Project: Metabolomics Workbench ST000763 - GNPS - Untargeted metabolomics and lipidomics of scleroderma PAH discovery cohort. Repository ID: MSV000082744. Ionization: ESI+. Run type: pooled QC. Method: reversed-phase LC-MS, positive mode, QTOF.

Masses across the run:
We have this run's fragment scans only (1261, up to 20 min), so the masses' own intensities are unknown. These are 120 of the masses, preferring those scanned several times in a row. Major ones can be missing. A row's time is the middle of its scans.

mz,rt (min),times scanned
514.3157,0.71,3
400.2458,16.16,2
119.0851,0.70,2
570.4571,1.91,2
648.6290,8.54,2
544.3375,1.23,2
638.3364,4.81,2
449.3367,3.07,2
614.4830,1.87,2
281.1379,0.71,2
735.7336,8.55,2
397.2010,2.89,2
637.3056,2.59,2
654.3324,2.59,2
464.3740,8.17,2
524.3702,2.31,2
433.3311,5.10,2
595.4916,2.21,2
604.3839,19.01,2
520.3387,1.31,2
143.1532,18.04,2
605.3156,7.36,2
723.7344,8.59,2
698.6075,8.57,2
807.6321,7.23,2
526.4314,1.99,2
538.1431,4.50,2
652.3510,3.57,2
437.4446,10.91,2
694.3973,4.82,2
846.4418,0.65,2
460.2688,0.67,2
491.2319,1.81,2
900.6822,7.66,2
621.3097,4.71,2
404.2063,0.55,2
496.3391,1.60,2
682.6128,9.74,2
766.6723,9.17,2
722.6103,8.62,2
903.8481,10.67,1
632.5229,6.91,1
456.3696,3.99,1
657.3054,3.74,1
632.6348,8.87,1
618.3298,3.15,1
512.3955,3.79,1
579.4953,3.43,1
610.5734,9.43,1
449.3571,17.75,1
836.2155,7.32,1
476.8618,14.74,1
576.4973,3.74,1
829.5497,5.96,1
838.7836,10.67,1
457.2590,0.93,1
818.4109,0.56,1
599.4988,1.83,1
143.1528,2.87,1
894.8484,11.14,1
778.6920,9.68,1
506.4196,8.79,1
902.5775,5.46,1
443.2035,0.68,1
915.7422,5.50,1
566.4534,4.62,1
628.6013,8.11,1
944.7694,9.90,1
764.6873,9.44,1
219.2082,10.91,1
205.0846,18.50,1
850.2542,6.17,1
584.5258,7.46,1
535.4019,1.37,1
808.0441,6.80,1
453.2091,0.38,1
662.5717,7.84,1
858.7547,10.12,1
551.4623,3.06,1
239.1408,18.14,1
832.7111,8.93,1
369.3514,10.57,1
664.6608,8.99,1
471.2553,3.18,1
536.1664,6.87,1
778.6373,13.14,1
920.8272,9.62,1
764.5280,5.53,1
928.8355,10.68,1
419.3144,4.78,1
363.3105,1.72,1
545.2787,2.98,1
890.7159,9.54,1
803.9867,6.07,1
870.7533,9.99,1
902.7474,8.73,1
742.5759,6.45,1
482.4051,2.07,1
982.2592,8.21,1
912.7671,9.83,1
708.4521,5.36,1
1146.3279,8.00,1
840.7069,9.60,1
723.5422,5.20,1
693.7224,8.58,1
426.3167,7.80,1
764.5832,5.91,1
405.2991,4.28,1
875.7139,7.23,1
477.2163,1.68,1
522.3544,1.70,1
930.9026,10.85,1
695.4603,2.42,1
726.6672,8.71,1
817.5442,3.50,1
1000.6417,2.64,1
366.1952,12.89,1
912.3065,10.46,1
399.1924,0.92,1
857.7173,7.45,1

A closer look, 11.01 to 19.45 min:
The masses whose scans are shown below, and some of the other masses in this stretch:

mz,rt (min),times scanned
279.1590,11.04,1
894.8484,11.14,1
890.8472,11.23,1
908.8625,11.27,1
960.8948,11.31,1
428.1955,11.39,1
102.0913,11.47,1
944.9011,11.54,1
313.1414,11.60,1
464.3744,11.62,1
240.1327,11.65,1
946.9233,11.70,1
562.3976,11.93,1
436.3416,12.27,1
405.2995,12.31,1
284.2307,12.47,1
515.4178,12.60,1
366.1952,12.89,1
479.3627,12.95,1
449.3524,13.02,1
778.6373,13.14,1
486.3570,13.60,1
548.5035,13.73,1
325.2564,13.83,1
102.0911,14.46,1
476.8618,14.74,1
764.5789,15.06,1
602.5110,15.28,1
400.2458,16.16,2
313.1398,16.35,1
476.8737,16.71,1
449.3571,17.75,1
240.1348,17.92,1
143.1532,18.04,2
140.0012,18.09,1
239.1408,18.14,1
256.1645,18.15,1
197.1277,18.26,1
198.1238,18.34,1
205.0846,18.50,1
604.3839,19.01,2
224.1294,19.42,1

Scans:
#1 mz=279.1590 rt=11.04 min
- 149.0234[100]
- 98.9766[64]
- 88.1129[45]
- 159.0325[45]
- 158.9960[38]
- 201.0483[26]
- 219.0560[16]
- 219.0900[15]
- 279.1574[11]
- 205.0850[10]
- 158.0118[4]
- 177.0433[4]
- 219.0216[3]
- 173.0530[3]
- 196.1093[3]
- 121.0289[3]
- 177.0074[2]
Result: Likely calcium adduct ion: CaC10H27N2O4+. Confidence 0.73.

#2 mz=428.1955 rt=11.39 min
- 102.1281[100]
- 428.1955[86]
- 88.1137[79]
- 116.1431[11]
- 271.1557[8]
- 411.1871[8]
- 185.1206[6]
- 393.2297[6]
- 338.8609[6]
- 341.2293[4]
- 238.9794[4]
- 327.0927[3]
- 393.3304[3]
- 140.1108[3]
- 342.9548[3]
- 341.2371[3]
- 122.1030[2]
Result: Low-mass fragments fit 116.1431 C7H18N+, 102.1281 C6H16N+.

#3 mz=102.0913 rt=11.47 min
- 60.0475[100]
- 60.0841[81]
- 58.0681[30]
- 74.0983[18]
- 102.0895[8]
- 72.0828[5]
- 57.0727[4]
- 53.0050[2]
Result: Best ion formula, uncertain: C5H12NO+. Much of the strong signal is not assigned to this ion.

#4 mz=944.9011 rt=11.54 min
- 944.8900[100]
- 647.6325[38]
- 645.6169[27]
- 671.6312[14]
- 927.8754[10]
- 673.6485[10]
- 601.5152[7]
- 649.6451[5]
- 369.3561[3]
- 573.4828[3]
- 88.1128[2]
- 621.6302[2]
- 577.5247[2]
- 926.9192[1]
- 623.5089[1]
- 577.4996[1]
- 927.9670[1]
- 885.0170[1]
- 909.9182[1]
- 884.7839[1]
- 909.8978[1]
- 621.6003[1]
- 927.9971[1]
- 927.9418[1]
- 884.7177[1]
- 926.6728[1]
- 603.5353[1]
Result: Best ion formula, uncertain: C61H118NO5+.
Peaks: 927.8754 = C61H115O5+ (loss of NH3) | 673.6485 = C45H85O3+ | 671.6312 = C45H83O3+ | 647.6325 = C43H83O3+ | 645.6169 = C43H81O3+

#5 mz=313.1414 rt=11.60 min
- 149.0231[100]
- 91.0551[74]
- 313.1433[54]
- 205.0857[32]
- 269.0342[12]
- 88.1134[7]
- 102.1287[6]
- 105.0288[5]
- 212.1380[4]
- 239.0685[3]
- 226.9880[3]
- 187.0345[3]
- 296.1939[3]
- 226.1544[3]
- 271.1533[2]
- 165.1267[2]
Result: Low-mass fragments fit 102.1287 C6H16N+, 91.0551 C7H7+.

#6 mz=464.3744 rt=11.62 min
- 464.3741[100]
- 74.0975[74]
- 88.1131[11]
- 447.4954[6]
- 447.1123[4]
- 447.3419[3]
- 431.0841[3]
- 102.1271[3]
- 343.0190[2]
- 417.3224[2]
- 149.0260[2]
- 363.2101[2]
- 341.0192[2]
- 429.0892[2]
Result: Best ion formula, uncertain: C28H50NO4+. A better scan would help confirm this.

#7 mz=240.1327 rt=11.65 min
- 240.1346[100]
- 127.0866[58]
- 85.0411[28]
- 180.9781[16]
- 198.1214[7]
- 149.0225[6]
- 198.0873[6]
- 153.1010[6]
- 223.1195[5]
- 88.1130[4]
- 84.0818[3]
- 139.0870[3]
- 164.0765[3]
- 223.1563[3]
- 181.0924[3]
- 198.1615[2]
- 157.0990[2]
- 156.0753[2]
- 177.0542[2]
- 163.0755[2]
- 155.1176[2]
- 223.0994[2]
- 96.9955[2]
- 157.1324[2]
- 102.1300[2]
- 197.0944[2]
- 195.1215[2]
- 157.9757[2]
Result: Mass differences fit C2H2O to 198.1214, C3H6 to 198.0873. Low-mass fragments fit 88.1130 C5H14N+, 84.0818 C5H10N+.

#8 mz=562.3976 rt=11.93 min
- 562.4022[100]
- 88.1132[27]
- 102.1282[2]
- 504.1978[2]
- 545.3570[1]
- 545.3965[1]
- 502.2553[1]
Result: Low-mass fragments fit 102.1282 C6H16N+, 88.1132 C5H14N+.

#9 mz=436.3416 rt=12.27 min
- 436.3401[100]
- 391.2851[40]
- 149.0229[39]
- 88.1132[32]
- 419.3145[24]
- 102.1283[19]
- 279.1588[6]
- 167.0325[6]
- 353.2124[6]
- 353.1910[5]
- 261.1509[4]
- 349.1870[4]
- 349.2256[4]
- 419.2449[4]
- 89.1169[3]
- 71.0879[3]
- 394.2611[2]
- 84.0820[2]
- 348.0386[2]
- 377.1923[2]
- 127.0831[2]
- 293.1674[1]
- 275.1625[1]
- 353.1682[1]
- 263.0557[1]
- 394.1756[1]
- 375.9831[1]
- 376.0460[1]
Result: Composition C26H46NO4+; not identified further. A better scan would help confirm this. Confidence 0.97.
Peaks: 436.3401 = precursor | 419.3145 = C26H43O4+ (loss of NH3) | 391.2851 = C24H39O4+ (loss of C2H7N) | 279.1588 = C16H23O4+ (loss of C10H23N) | 149.0229 = C8H5O3+

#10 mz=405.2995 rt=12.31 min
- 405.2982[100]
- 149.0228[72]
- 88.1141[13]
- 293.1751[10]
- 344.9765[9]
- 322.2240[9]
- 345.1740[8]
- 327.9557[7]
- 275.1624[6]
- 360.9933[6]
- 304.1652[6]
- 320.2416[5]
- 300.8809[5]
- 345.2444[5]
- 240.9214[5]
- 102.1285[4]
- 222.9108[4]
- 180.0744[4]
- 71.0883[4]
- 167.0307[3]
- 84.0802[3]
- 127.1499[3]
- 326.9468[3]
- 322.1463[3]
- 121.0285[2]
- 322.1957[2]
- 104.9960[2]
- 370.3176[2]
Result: Best ion formula, uncertain: C25H41O4+. Confidence 0.80.
Peaks: 405.2982 = precursor | 345.2444 = C22H33O3+ (loss of C3H8O) | 293.1751 = C17H25O4+ (loss of C8H16) | 149.0228 = C8H5O3+
Structure candidates for C25H40O4 [M+H]+, most likely first: 2-(15-methylhexadecoxycarbonyl)benzoic acid, CC(C)CCCCCCCCCCCCCCOC(=O)c1ccccc1C(=O)O 0.07 | 2-(14-methylhexadecoxycarbonyl)benzoic acid, CCC(C)CCCCCCCCCCCCCOC(=O)c1ccccc1C(=O)O 0.05 | CCCCCCCCCOC(=O)c1ccccc1C(=O)OC(CC)C(C)CCC 0.04 | 1-O-nonyl 2-O-octan-4-yl benzene-1,2-dicarboxylate, CCCCCCCCCOC(=O)c1ccccc1C(=O)OC(CCC)CCCC 0.03 | CCCCCCCCCOC(=O)c1ccccc1C(=O)OC(C)CCCC(C)C 0.03 | not listed 0.78

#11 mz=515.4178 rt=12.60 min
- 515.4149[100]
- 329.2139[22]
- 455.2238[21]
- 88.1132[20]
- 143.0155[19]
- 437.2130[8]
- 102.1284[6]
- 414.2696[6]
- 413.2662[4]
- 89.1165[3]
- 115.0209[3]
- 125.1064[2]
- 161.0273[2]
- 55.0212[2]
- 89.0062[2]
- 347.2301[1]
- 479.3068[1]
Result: Low-mass fragments fit 102.1284 C6H16N+, 88.1132 C5H14N+.

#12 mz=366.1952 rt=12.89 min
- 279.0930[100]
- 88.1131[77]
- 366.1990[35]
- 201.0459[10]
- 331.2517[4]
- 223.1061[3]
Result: Low-mass fragments fit 88.1131 C5H14N+. Ranked ion formulas (unconfirmed): C25H24N3+, score 0.21.

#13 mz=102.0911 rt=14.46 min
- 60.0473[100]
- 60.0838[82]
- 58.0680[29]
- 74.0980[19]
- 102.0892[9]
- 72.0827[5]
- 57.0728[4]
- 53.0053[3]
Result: Best ion formula, uncertain: C5H12NO+. Much of the strong signal is not assigned to this ion.

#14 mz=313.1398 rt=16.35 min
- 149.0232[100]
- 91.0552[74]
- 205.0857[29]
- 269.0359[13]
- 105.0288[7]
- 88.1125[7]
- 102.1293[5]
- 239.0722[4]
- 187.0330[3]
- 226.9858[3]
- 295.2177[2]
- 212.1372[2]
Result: Low-mass fragments fit 91.0552 C7H7+, 88.1125 C5H14N+. Ranked ion formulas (unconfirmed): C14H21N2O6+, score 0.27.

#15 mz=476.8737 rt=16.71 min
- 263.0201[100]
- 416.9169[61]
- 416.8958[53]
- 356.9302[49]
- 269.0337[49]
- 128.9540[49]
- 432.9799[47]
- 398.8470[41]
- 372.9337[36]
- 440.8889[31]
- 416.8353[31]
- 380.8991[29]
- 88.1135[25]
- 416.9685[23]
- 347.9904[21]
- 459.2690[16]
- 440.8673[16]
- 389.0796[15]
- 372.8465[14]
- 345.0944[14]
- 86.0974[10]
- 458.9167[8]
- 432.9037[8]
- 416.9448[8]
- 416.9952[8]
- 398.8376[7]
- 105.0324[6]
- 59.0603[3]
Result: Likely inorganic or metal-containing ion. Confidence 0.65.

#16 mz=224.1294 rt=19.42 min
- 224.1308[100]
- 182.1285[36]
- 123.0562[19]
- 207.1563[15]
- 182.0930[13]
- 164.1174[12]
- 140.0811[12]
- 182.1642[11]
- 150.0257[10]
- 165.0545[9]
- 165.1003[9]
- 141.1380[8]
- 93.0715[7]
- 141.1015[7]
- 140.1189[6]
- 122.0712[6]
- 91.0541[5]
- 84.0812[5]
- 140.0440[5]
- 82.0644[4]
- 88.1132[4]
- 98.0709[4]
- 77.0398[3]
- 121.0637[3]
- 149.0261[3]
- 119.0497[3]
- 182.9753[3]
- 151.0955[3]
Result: Low-mass fragments fit 91.0541 C7H7+, 84.0812 C5H10N+.

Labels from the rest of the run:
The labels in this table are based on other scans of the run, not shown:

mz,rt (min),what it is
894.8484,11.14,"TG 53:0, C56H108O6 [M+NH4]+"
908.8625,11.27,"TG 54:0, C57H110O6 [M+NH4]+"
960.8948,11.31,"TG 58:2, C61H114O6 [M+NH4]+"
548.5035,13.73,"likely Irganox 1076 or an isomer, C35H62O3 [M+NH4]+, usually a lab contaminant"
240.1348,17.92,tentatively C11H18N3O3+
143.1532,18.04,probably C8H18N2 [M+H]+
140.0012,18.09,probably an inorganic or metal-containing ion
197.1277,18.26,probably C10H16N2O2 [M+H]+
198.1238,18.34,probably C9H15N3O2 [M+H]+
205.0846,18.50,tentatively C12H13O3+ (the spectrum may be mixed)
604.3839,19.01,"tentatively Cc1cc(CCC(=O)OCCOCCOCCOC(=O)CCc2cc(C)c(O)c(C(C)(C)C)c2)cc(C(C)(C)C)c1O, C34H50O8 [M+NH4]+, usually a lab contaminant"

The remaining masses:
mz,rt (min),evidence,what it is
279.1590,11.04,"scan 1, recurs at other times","probably a calcium adduct ion (perhaps background, or a peak's tail)"
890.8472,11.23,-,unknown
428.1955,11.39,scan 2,unknown
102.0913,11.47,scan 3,tentatively C5H12NO+ (the spectrum may be mixed)
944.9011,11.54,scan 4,tentatively C61H118NO5+
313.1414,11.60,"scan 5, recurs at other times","unknown (perhaps background, or a peak's tail)"
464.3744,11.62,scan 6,tentatively C28H50NO4+
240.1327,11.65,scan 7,unknown
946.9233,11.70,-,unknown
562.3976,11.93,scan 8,unknown
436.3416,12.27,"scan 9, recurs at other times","probably C26H46NO4+ (perhaps background, or a peak's tail)"
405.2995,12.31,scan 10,tentatively C25H41O4+
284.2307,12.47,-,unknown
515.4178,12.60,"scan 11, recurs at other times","unknown (perhaps background, or a peak's tail)"
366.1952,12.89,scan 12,unknown
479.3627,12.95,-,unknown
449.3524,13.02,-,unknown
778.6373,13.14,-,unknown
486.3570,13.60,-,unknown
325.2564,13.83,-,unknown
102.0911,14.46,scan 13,tentatively C5H12NO+ (the spectrum may be mixed)
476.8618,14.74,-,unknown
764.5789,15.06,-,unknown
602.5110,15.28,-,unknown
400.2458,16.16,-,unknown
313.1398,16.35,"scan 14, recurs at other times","unknown (perhaps background, or a peak's tail)"
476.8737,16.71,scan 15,probably an inorganic or metal-containing ion
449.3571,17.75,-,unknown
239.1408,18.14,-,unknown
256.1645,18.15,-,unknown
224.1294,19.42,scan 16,unknown